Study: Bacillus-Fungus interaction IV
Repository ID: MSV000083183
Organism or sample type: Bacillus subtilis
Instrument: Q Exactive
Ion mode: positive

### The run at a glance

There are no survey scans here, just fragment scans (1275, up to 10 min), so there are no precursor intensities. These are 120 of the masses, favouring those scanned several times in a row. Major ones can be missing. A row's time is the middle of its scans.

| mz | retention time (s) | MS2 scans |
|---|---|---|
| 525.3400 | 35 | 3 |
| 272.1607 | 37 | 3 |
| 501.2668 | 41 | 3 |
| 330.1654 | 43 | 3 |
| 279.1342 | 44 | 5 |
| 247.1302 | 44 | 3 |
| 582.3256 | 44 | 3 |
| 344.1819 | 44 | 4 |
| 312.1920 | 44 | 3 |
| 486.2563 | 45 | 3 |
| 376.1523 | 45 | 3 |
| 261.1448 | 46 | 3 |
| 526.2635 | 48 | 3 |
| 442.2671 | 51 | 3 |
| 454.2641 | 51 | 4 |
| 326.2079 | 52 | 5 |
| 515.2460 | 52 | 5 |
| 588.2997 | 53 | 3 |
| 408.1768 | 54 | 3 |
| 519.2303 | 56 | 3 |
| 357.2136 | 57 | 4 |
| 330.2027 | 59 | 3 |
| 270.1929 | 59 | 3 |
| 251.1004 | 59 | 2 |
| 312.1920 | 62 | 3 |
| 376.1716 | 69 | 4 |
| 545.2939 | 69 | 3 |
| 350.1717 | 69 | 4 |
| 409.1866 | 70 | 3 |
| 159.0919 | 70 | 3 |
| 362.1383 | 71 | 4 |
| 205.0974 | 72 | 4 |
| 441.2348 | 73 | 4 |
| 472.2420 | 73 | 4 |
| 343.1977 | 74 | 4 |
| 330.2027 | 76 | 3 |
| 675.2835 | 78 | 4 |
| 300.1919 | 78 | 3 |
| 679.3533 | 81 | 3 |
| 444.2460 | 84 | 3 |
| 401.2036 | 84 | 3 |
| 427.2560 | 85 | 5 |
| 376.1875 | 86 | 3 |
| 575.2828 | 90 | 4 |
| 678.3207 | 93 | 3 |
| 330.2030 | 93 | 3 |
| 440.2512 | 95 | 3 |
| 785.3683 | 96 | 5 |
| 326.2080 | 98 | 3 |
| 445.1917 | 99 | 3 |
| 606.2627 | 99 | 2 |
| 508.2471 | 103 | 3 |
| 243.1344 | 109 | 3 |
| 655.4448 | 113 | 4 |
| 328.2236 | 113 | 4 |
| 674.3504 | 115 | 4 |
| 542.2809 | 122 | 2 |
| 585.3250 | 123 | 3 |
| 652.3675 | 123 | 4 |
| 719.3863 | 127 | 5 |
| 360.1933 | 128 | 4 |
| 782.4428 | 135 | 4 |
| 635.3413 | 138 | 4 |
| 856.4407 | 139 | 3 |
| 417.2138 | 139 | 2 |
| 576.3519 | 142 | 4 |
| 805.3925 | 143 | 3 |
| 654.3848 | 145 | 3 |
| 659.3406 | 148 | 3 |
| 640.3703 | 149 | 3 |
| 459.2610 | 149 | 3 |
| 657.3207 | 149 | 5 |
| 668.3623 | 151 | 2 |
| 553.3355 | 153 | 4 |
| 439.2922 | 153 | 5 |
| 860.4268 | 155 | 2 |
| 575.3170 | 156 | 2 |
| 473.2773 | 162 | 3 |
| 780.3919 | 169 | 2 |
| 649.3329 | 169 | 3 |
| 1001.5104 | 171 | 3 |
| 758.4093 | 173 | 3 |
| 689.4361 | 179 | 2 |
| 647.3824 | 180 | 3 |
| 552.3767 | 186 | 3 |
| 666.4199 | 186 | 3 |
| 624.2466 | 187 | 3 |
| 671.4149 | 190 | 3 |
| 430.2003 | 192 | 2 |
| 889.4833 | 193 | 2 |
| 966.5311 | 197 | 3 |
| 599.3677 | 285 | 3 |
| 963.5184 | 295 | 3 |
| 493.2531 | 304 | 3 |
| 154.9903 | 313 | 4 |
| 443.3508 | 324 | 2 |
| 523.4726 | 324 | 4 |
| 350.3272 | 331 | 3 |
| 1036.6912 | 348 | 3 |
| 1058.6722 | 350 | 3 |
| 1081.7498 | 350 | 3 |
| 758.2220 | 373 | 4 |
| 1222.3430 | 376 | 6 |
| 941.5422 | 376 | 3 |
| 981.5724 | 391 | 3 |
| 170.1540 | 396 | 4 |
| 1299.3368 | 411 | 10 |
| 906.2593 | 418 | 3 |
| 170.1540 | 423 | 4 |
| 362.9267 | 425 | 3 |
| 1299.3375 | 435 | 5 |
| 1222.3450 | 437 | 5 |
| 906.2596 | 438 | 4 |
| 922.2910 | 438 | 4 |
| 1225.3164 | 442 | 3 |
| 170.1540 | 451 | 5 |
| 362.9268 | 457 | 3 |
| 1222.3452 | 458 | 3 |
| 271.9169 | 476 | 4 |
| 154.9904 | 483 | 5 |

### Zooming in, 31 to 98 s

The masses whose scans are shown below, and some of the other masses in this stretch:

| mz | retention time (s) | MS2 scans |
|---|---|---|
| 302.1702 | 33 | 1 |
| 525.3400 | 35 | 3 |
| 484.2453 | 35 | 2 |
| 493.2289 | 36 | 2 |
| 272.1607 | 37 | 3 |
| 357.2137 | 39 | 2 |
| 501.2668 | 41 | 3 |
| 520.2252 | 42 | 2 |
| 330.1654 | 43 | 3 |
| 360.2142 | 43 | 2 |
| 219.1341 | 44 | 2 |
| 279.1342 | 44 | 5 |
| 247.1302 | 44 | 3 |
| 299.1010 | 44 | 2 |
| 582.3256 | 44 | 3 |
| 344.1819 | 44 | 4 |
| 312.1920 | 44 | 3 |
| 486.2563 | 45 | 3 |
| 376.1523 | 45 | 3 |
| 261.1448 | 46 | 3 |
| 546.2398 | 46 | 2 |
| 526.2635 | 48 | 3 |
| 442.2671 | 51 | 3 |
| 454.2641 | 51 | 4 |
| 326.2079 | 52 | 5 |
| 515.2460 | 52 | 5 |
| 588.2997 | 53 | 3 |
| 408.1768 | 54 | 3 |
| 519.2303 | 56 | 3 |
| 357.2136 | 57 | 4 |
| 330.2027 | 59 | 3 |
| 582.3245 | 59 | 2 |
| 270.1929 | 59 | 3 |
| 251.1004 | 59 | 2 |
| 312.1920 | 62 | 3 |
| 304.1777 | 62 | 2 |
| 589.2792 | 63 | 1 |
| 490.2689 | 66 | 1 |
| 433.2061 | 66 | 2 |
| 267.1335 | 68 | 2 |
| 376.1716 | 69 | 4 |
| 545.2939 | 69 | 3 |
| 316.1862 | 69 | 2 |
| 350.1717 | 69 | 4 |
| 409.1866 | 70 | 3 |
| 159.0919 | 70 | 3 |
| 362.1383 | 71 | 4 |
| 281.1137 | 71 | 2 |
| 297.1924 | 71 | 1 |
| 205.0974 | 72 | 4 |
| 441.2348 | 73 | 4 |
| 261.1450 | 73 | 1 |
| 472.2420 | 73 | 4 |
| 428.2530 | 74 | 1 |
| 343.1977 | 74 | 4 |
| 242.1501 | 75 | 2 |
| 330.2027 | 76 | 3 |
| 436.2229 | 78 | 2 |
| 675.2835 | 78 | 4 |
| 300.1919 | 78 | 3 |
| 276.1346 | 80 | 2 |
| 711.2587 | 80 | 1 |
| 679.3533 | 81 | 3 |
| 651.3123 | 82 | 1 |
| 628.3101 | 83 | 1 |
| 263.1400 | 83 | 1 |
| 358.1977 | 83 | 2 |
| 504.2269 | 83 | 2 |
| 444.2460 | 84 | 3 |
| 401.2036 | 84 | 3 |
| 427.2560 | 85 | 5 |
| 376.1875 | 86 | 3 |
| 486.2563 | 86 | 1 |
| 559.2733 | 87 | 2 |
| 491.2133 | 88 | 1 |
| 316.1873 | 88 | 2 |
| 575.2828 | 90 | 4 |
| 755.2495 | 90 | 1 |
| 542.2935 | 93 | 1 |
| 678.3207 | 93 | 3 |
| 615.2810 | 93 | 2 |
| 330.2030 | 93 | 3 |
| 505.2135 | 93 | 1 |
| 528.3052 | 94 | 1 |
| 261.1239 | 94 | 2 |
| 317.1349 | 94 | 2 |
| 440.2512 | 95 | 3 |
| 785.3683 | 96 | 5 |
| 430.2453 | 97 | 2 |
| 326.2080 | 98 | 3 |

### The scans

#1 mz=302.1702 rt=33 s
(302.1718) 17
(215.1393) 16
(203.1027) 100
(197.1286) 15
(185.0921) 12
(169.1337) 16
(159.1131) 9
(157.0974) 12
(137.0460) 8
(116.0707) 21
Ion C13H24N3O5+, likely [M+H]+ of C13H23N3O5; structure open. (p = 0.72).
Ranked candidates for C13H23N3O5 [M+H]+: Val-Ser-Pro, CC(C)C(N)C(=O)NC(CO)C(=O)N1CCCC1C(=O)O (0.14); Val-Pro-Ser, CC(C)C(N)C(=O)N1CCCC1C(=O)NC(CO)C(=O)O (0.08); other (0.78)
Peaks: 116.0707 C5H10NO2+; 157.0974 C7H13N2O2+; 159.1131 C7H15N2O2+; 169.1337 C9H17N2O+; 185.0921 C8H13N2O3+; 197.1286 C10H17N2O2+; 203.1027 C8H15N2O4+; 215.1393 C10H19N2O3+; 302.1718 C13H24N3O5+ precursor

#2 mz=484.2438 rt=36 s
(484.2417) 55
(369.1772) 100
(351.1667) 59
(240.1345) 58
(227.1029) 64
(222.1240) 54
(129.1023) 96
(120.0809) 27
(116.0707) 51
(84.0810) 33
By mass alone: 129.1023 C6H13N2O+, 120.0809 C8H10N+, 116.0707 C5H10NO2+, 84.0810 C5H10N+. Often a marker: 120.0809 (phenylalanine immonium), 84.0810 (lysine or pipecolate immonium); isomers are possible. Formula: undetermined. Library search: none.

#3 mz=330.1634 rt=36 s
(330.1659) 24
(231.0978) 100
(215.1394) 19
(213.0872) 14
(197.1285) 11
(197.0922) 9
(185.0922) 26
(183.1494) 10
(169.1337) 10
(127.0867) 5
By mass alone: 169.1337 C9H17N2O+, 127.0867 C6H11N2O+. Formula: undetermined. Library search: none.

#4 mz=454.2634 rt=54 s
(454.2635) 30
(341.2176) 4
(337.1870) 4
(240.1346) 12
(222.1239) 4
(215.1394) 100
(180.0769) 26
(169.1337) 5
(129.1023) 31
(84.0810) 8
By mass alone: 129.1023 C6H13N2O+, 84.0810 C5H10N+. Formula: undetermined. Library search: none.

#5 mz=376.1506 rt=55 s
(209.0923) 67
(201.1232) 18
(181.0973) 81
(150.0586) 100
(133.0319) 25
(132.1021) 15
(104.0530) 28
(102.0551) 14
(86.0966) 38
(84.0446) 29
By mass alone: 132.1021 C6H14NO2+, 102.0551 C4H8NO2+, 86.0966 C5H12N+, 84.0446 C4H6NO+. Often a marker: 86.0966 (leucine or isoleucine immonium), 84.0446 (glutamate or glutamine fragment); isomers are possible. Formula: undetermined. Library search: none.

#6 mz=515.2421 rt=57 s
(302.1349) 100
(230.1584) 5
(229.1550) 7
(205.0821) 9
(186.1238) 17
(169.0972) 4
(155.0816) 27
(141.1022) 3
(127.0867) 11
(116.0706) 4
By mass alone: 155.0816 C7H11N2O2+, 127.0867 C6H11N2O+. Formula: undetermined. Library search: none.

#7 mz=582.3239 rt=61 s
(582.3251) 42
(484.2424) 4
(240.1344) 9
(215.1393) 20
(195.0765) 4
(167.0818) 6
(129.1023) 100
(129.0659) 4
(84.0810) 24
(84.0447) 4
Ion C26H44N7O8+, likely [M+H]+ of C26H43N7O8; structure open. (p = 0.89). Class: Polypeptides.
Ranked candidates for C26H43N7O8 [M+H]+: CC(C)C(NC(=O)C1CCCN1C(=O)C(CCCCN)NC(=O)C(CCC(N)=O)NC(=O)C1CCC(=O)N1)C(=O)O (in silico) (0.19); other (0.81)
Peaks: 84.0810 C5H10N+; 129.1023 C6H13N2O+; 167.0818 C8H11N2O2+; 215.1393 C10H19N2O3+; 240.1344 C11H18N3O3+; 484.2424 C21H34N5O8+; 582.3251 C26H44N7O8+ precursor

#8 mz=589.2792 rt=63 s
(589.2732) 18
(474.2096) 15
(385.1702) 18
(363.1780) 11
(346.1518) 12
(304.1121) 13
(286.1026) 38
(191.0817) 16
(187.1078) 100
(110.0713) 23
By mass alone: 110.0713 C5H8N3+. Often a marker: 110.0713 (histidine immonium); isomers are possible. Formula: undetermined. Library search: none.

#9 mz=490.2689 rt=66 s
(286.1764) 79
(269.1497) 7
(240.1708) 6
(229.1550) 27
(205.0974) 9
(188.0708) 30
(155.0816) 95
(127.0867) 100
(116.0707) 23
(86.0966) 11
By mass alone: 155.0816 C7H11N2O2+, 127.0867 C6H11N2O+, 116.0707 C5H10NO2+, 86.0966 C5H12N+. Formula: undetermined. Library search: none.

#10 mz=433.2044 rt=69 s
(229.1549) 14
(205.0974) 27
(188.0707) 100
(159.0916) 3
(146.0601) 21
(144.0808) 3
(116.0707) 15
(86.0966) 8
By mass alone: 116.0707 C5H10NO2+, 86.0966 C5H12N+. Formula: undetermined. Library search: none.

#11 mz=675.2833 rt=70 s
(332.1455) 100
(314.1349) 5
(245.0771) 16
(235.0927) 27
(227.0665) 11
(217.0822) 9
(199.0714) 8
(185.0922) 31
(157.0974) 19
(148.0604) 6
Composition C27H43N6O14+; not identified further. (p = 0.99).
Peaks: 148.0604 C5H10NO4+; 157.0974 C7H13N2O2+; 185.0922 C8H13N2O3+; 199.0714 C8H11N2O4+; 217.0822 C8H13N2O5+; 227.0665 C9H11N2O5+; 235.0927 C8H15N2O6+; 245.0771 C9H13N2O6+; 314.1349 C13H20N3O6+; 332.1455 C13H22N3O7+

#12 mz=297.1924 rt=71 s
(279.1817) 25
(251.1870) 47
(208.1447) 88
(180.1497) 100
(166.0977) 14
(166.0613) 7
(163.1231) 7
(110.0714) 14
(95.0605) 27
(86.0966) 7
Ion C14H25N4O3+, likely [M+H]+ of C14H24N4O3; structure open. (p = 0.85). Class: Carboxylic acids and derivatives.
Peaks: 86.0966 C5H12N+; 95.0605 C5H7N2+; 110.0714 C5H8N3+; 163.1231 C10H15N2+; 166.0613 C7H8N3O2+; 166.0977 C8H12N3O+; 180.1497 C10H18N3+; 208.1447 C11H18N3O+; 251.1870 C13H23N4O+; 279.1817 C14H23N4O2+

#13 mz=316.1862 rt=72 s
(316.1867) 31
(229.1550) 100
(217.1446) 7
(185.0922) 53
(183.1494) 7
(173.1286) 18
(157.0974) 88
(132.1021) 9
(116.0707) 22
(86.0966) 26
Ion C14H26N3O5+, likely [M+H]+ of C14H25N3O5; structure open. (p = 0.99).
Peaks: 86.0966 C5H12N+; 116.0707 C5H10NO2+; 132.1021 C6H14NO2+; 157.0974 C7H13N2O2+; 173.1286 C8H17N2O2+; 183.1494 C10H19N2O+; 185.0922 C8H13N2O3+; 217.1446 C11H21O4+; 229.1550 C11H21N2O3+; 316.1867 C14H26N3O5+ precursor

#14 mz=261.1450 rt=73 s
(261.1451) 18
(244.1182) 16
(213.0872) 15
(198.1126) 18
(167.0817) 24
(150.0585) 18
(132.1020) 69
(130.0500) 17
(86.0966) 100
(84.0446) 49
[M+H]+, C11H20N2O5, CC(C)CC(N=C(O)CCC(N)C(=O)O)C(=O)O, gamma-Glutamylleucine [level 2] Stereochemistry is not determined.
Peaks: 84.0446 C4H6NO+; 86.0966 C5H12N+; 130.0500 C5H8NO3+; 132.1020 C6H14NO2+; 198.1126 C10H16NO3+; 244.1182 C11H18NO5+; 261.1451 C11H21N2O5+ precursor

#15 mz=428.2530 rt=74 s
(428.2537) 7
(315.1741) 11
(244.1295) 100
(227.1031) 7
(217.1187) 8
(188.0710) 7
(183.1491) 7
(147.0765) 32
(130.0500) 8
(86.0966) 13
Ion C19H34N5O6+, likely [M+H]+ of C19H33N5O6; structure open. (p = 0.94). Class: Polypeptides.
Ranked candidates for C19H33N5O6 [M+H]+: CCC(C)C(NC(=O)C(C)N)C(=O)N1CCCC1C(=O)NC(CCC(N)=O)C(=O)O (in silico) (0.14); CC(C)CC(NC(=O)C(C)N)C(=O)N1CCCC1C(=O)NC(CCC(N)=O)C(=O)O (in silico) (0.09); other (0.77)
Peaks: 86.0966 C5H12N+; 130.0500 C5H8NO3+; 147.0765 C5H11N2O3+; 183.1491 C10H19N2O+; 188.0710 C11H10NO2+; 217.1187 C9H17N2O4+; 227.1031 C10H15N2O4+; 244.1295 C10H18N3O4+; 428.2537 C19H34N5O6+ precursor

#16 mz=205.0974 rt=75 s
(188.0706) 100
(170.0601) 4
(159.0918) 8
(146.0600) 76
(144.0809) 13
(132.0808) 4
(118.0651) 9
Level 2: Tryptophan | C11H12N2O2 | [M+H]+ | NC(Cc1c[nH]c2ccccc12)C(=O)O Alternative with the same formula: O=C(O)CNCc1c[nH]c2ccccc12.
Peaks: 118.0651 C8H8N+; 132.0808 C9H10N+; 144.0809 C10H10N+; 146.0600 C9H8NO+; 159.0918 C10H11N2+; 170.0601 C11H8NO+; 188.0706 C11H10NO2+

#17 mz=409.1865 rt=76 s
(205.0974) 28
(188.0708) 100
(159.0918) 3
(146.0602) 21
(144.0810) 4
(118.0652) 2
Appears at about the same time as scan 16, and together they fit one molecule, C11H12N2O2, as [M+H]+ there and [2M+H]+ here. The ion is then C22H25N4O4+.
Peaks: 146.0602 C9H8NO+; 188.0708 C11H10NO2+; 205.0974 C11H13N2O2+

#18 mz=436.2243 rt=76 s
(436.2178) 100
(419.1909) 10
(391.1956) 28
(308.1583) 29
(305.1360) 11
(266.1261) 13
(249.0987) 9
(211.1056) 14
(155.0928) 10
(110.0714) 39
By mass alone: 155.0928 C6H11N4O+, 110.0714 C5H8N3+. Often a marker: 110.0714 (histidine immonium); isomers are possible. Formula: undetermined. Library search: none.

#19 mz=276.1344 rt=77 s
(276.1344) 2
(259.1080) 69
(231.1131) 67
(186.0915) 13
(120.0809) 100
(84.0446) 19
Composition C14H18N3O3+; not identified further. (p = 1.00). Class: Carboxylic acids and derivatives.
Peaks: 84.0446 C4H6NO+; 120.0809 C8H10N+; 186.0915 C12H12NO+; 231.1131 C13H15N2O2+; 259.1080 C14H15N2O3+; 276.1344 C14H18N3O3+ precursor

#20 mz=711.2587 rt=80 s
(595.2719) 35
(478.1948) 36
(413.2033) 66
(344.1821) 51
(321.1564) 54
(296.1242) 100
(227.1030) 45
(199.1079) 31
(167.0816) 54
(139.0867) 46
By mass alone: 139.0867 C7H11N2O+. Tentative formulas, best first: C27H43N4O18+, score 0.16. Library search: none.

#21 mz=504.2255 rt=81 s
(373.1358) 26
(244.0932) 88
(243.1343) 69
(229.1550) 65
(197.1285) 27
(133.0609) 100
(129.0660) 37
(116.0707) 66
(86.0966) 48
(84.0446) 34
By mass alone: 129.0660 C5H9N2O2+, 116.0707 C5H10NO2+, 86.0966 C5H12N+, 84.0446 C4H6NO+. Often a marker: 86.0966 (leucine or isoleucine immonium), 84.0446 (glutamate or glutamine fragment); isomers are possible. Tentative formulas, best first: C27H30N5O5+, score 0.12. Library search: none.

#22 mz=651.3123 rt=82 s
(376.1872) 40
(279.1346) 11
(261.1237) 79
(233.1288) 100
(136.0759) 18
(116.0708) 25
Ion C33H43N6O8+, likely [M+H]+ of C33H42N6O8; structure open. (p = 0.93).
Peaks: 116.0708 C5H10NO2+; 136.0759 C8H10NO+; 233.1288 C13H17N2O2+; 261.1237 C14H17N2O3+; 376.1872 C19H26N3O5+

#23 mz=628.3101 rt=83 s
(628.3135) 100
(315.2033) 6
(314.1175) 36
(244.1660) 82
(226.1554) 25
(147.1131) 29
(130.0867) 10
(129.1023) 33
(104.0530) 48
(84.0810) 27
Ion C27H46N7O8S+, likely [M+H]+ of C27H45N7O8S; structure open. (p = 0.95). Class: Polypeptides.
Ranked candidates for C27H45N7O8S [M+H]+: CSCCC(NC(=O)C(C)NC(=O)C1CCC(=O)N1)C(=O)NC(C)C(=O)N1CCCC1C(=O)NC(CCCCN)C(=O)O (in silico) (0.20); other (0.80)
Peaks: 84.0810 C5H10N+; 104.0530 C4H10NS+; 129.1023 C6H13N2O+; 130.0867 C6H12NO2+; 147.1131 C6H15N2O2+; 226.1554 C11H20N3O2+; 244.1660 C11H22N3O3+; 315.2033 C14H27N4O4+; 628.3135 C27H46N7O8S+ precursor

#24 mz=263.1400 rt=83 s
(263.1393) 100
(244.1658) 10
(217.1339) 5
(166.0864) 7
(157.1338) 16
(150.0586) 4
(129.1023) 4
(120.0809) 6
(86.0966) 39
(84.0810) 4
Composition C14H19N2O3+; not identified further. May be an in-source fragment. (p = 0.96).
Peaks: 84.0810 C5H10N+; 86.0966 C5H12N+; 120.0809 C8H10N+; 129.1023 C6H13N2O+; 166.0864 C9H12NO2+; 217.1339 C13H17N2O+; 263.1393 C14H19N2O3+ precursor

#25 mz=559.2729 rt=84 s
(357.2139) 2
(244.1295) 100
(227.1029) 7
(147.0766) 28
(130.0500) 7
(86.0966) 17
Composition C23H39N6O10+; not identified further. (p = 0.99). Class: Polypeptides.
Peaks: 86.0966 C5H12N+; 130.0500 C5H8NO3+; 147.0766 C5H11N2O3+; 227.1029 C10H15N2O4+; 244.1295 C10H18N3O4+

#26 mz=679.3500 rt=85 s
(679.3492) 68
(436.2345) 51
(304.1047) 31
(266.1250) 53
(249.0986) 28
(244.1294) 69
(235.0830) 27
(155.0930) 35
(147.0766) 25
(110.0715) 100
Ion C29H47N10O9+, likely [M+H]+ of C29H46N10O9; structure open. (p = 0.96).
Peaks: 110.0715 C5H8N3+; 147.0766 C5H11N2O3+; 155.0930 C6H11N4O+; 235.0830 C10H11N4O3+; 244.1294 C10H18N3O4+; 249.0986 C11H13N4O3+; 679.3492 C29H47N10O9+ precursor

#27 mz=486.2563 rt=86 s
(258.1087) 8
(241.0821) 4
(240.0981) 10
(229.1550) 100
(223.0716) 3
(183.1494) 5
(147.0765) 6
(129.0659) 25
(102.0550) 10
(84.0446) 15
Composition C21H36N5O8+; not identified further. (p = 0.97).
Peaks: 84.0446 C4H6NO+; 102.0550 C4H8NO2+; 129.0659 C5H9N2O2+; 147.0765 C5H11N2O3+; 183.1494 C10H19N2O+; 229.1550 C11H21N2O3+; 240.0981 C10H14N3O4+; 241.0821 C10H13N2O5+; 258.1087 C10H16N3O5+

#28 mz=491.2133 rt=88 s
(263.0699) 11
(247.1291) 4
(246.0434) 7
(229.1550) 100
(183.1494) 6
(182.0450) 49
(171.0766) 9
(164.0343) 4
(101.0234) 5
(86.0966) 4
Composition C21H32N4NaO8+; not identified further. Another ion of the same compound would help confirm this. (p = 0.91).
Peaks: 86.0966 C5H12N+; 101.0234 C4H5O3+; 171.0766 C7H11N2O3+; 182.0450 C8H8NO4+; 183.1494 C10H19N2O+; 229.1550 C11H21N2O3+; 247.1291 C10H19N2O5+; 263.0699 C17H11O3+

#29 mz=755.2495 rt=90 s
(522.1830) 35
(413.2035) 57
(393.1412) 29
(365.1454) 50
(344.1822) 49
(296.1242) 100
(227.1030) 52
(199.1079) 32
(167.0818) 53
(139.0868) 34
By mass alone: 167.0818 C8H11N2O2+, 139.0868 C7H11N2O+. Formula: undetermined. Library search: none.

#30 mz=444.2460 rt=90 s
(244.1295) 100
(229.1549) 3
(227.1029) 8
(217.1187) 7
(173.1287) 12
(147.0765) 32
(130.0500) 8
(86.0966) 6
Ion C19H34N5O7+, likely [M+H]+ of C19H33N5O7; structure open. (p = 0.98).
Ranked candidates for C19H33N5O7 [M+H]+: CCC(C)C(NC(=O)C(N)CO)C(=O)N1CCCC1C(=O)NC(CCC(N)=O)C(=O)O (in silico) (0.13); CC(C)CC(NC(=O)C(N)CO)C(=O)N1CCCC1C(=O)NC(CCC(N)=O)C(=O)O (in silico) (0.06); other (0.81)
Peaks: 86.0966 C5H12N+; 130.0500 C5H8NO3+; 147.0765 C5H11N2O3+; 173.1287 C8H17N2O2+; 217.1187 C9H17N2O4+; 227.1029 C10H15N2O4+; 244.1295 C10H18N3O4+

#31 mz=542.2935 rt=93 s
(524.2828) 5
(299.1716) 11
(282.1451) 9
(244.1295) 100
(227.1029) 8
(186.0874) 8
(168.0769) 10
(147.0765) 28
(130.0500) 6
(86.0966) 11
Ion C23H40N7O8+, likely [M+H]+ of C23H39N7O8; structure open. (p = 0.98).
Ranked candidates for C23H39N7O8 [M+H]+: CC(C)CC(NC(=O)CNC(=O)C(N)CCC(N)=O)C(=O)N1CCCC1C(=O)NC(CCC(N)=O)C(=O)O (in silico) (0.10); CCC(C)C(NC(=O)CNC(=O)C(N)CCC(N)=O)C(=O)N1CCCC1C(=O)NC(CCC(N)=O)C(=O)O (in silico) (0.03); other (0.87)
Peaks: 86.0966 C5H12N+; 130.0500 C5H8NO3+; 147.0765 C5H11N2O3+; 168.0769 C7H10N3O2+; 186.0874 C7H12N3O3+; 227.1029 C10H15N2O4+; 244.1295 C10H18N3O4+; 524.2828 C23H38N7O7+

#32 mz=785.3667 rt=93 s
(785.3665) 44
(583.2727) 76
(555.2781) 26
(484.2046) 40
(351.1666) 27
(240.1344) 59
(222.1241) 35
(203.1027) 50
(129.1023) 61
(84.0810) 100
Ion C33H53N8O14+, likely [M+H]+ of C33H52N8O14; structure open. (p = 0.83).
Ranked candidates for C33H52N8O14 [M+H]+: CC(C)C(NC(=O)C(CC(=O)O)NC(=O)C(CCC(=O)O)NC(=O)C(CCCCN)NC(=O)C1CCC(=O)N1)C(=O)N1CCCC1C(=O)NC(CO)C(=O)O (in silico) (0.17); other (0.83)
Peaks: 84.0810 C5H10N+; 129.1023 C6H13N2O+; 203.1027 C8H15N2O4+; 222.1241 C11H16N3O2+; 240.1344 C11H18N3O3+; 785.3665 C33H53N8O14+ precursor

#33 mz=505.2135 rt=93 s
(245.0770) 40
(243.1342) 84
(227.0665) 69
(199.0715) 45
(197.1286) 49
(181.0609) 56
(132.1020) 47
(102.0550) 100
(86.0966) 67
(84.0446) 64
Ion C20H33N4O11+, likely [M+H]+ of C20H32N4O11; structure open. (p = 0.97).
Peaks: 84.0446 C4H6NO+; 86.0966 C5H12N+; 102.0550 C4H8NO2+; 132.1020 C6H14NO2+; 181.0609 C8H9N2O3+; 197.1286 C10H17N2O2+; 199.0715 C8H11N2O4+; 227.0665 C9H11N2O5+; 243.1342 C11H19N2O4+; 245.0770 C9H13N2O6+

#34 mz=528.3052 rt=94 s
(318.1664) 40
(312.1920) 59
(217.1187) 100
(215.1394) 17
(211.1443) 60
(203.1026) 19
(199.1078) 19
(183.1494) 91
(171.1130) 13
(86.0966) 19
Ion C24H42N5O8+, likely [M+H]+ of C24H41N5O8; structure open. (p = 1.00). Class: Polypeptides.
Ranked candidates for C24H41N5O8 [M+H]+: CC(C)CC(NC(=O)C1CCCN1)C(=O)NC(C(=O)N1CCCC1C(=O)NC(C(=O)O)C(C)O)C(C)O (in silico) (0.13); CCC(C)C(NC(=O)C1CCCN1)C(=O)NC(C(=O)N1CCCC1C(=O)NC(C(=O)O)C(C)O)C(C)O (in silico) (0.05); other (0.82)
Peaks: 86.0966 C5H12N+; 171.1130 C8H15N2O2+; 183.1494 C10H19N2O+; 199.1078 C9H15N2O3+; 203.1026 C8H15N2O4+; 211.1443 C11H19N2O2+; 215.1394 C10H19N2O3+; 217.1187 C9H17N2O4+; 312.1920 C15H26N3O4+; 318.1664 C13H24N3O6+

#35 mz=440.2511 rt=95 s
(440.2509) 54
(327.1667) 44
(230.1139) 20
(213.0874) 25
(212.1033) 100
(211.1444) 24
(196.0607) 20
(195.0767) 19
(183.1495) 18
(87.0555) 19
Ion C20H34N5O6+, likely [M+H]+ of C20H33N5O6; structure open. (p = 0.99).
Ranked candidates for C20H33N5O6 [M+H]+: CC(C)CC(N)C(=O)N1CCCC1C(=O)NC(CC(N)=O)C(=O)N1CCCC1C(=O)O (in silico) (0.06); CCC(C)C(N)C(=O)N1CCCC1C(=O)NC(CC(N)=O)C(=O)N1CCCC1C(=O)O (in silico) (0.04); other (0.90)
Peaks: 87.0555 C3H7N2O+; 183.1495 C10H19N2O+; 195.0767 C9H11N2O3+; 196.0607 C9H10NO4+; 211.1444 C11H19N2O2+; 212.1033 C9H14N3O3+; 213.0874 C9H13N2O4+; 230.1139 C9H16N3O4+; 327.1667 C14H23N4O5+; 440.2509 C20H34N5O6+ precursor

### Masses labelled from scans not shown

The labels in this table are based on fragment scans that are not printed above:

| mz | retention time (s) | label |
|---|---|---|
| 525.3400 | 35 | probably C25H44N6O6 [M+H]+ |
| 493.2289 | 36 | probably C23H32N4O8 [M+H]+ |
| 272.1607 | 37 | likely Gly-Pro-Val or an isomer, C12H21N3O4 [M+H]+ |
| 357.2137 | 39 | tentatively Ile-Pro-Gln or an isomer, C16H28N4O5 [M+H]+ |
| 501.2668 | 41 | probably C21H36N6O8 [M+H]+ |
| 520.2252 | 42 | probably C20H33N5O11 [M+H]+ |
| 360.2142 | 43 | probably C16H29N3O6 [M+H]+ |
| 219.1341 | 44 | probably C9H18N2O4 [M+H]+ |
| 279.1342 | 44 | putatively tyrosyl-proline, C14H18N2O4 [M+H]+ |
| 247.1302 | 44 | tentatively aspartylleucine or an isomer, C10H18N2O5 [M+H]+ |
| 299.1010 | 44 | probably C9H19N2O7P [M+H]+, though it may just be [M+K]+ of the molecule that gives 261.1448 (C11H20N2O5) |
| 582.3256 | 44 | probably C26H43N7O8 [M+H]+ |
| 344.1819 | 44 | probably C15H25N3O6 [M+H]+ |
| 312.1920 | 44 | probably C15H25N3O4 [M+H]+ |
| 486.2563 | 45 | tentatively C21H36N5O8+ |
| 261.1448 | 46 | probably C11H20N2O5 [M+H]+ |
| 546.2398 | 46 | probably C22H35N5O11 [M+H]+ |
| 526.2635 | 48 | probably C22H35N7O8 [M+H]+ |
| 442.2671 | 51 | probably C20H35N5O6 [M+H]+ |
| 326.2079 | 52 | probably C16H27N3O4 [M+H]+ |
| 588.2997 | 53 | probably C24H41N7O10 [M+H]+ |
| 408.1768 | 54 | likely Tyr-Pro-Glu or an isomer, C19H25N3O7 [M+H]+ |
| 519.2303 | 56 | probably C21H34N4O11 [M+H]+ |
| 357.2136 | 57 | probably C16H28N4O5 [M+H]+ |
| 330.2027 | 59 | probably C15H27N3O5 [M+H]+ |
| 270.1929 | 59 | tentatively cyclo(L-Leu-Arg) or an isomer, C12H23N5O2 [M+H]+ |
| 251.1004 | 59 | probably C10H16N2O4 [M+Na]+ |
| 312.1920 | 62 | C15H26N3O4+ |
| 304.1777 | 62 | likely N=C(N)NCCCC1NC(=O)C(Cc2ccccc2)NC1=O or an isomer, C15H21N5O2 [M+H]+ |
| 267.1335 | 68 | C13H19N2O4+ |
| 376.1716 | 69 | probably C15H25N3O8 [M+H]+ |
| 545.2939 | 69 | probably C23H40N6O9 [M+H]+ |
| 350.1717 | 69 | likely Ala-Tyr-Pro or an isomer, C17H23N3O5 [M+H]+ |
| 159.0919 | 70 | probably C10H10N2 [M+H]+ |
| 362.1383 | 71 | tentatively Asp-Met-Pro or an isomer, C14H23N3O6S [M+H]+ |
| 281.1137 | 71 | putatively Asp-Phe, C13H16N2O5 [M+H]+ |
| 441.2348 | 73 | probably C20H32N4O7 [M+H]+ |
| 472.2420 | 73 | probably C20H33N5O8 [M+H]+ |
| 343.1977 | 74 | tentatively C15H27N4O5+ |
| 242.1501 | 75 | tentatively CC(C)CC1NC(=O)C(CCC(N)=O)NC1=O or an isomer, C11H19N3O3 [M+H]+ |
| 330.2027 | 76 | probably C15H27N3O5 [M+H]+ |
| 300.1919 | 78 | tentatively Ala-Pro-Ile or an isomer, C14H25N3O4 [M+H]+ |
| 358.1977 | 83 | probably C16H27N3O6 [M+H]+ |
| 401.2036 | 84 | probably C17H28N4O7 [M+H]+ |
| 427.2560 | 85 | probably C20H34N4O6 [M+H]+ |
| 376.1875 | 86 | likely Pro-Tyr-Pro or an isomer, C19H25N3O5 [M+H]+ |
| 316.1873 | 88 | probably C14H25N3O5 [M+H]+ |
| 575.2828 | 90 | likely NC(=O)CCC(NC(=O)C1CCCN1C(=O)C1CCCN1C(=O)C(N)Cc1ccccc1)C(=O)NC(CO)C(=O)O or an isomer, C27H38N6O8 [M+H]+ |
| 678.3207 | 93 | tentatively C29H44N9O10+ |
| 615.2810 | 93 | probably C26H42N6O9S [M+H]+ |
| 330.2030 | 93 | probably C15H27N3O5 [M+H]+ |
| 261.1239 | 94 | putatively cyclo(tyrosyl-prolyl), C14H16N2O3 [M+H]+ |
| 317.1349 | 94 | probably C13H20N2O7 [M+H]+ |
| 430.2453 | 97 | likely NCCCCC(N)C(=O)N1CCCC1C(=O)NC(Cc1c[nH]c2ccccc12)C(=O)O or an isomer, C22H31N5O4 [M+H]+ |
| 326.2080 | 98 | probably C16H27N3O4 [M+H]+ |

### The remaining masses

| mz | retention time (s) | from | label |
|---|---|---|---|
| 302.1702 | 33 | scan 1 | probably C13H23N3O5 [M+H]+ |
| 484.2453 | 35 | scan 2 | unknown |
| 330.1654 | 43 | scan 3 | unknown |
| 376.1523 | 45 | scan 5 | unknown |
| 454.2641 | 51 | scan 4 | unknown |
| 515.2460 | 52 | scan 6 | unknown |
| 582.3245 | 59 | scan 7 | probably C26H43N7O8 [M+H]+ |
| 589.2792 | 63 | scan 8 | unknown |
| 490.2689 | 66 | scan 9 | unknown |
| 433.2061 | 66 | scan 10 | unknown |
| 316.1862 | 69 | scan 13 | probably C14H25N3O5 [M+H]+ |
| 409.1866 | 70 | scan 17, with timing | probably [2M+H]+ of the molecule that gives 205.0974 (putatively Tryptophan or an isomer) |
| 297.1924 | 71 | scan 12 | probably C14H24N4O3 [M+H]+ |
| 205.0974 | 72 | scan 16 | putatively Tryptophan or an isomer, C11H12N2O2 [M+H]+ |
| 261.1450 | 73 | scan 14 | putatively gamma-Glutamylleucine or an isomer, C11H20N2O5 [M+H]+ |
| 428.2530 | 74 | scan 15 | probably C19H33N5O6 [M+H]+ |
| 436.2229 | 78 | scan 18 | unknown |
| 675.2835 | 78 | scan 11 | C27H43N6O14+ |
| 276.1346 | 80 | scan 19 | C14H18N3O3+ |
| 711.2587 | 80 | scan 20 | unknown |
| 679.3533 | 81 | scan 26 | probably C29H46N10O9 [M+H]+ |
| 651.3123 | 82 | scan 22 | probably C33H42N6O8 [M+H]+ |
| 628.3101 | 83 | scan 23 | probably C27H45N7O8S [M+H]+ |
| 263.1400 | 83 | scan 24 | probably C14H19N2O3+ |
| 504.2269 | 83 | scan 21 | unknown |
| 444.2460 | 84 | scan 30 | probably C19H33N5O7 [M+H]+ |
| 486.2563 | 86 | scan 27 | C21H36N5O8+ |
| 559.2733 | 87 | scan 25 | C23H39N6O10+ |
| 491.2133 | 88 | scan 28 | probably C21H32N4NaO8+ |
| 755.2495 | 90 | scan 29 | unknown |
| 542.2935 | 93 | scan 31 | probably C23H39N7O8 [M+H]+ |
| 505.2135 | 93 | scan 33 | probably C20H32N4O11 [M+H]+ |
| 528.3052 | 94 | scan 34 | probably C24H41N5O8 [M+H]+ |
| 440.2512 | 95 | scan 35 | probably C20H33N5O6 [M+H]+ |
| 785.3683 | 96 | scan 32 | probably C33H52N8O14 [M+H]+ |

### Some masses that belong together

- At 72 s, 2 masses probably come from one molecule, putatively Tryptophan or an isomer (C11H12N2O2): 205.0974 [M+H]+ and 409.1866 [2M+H]+.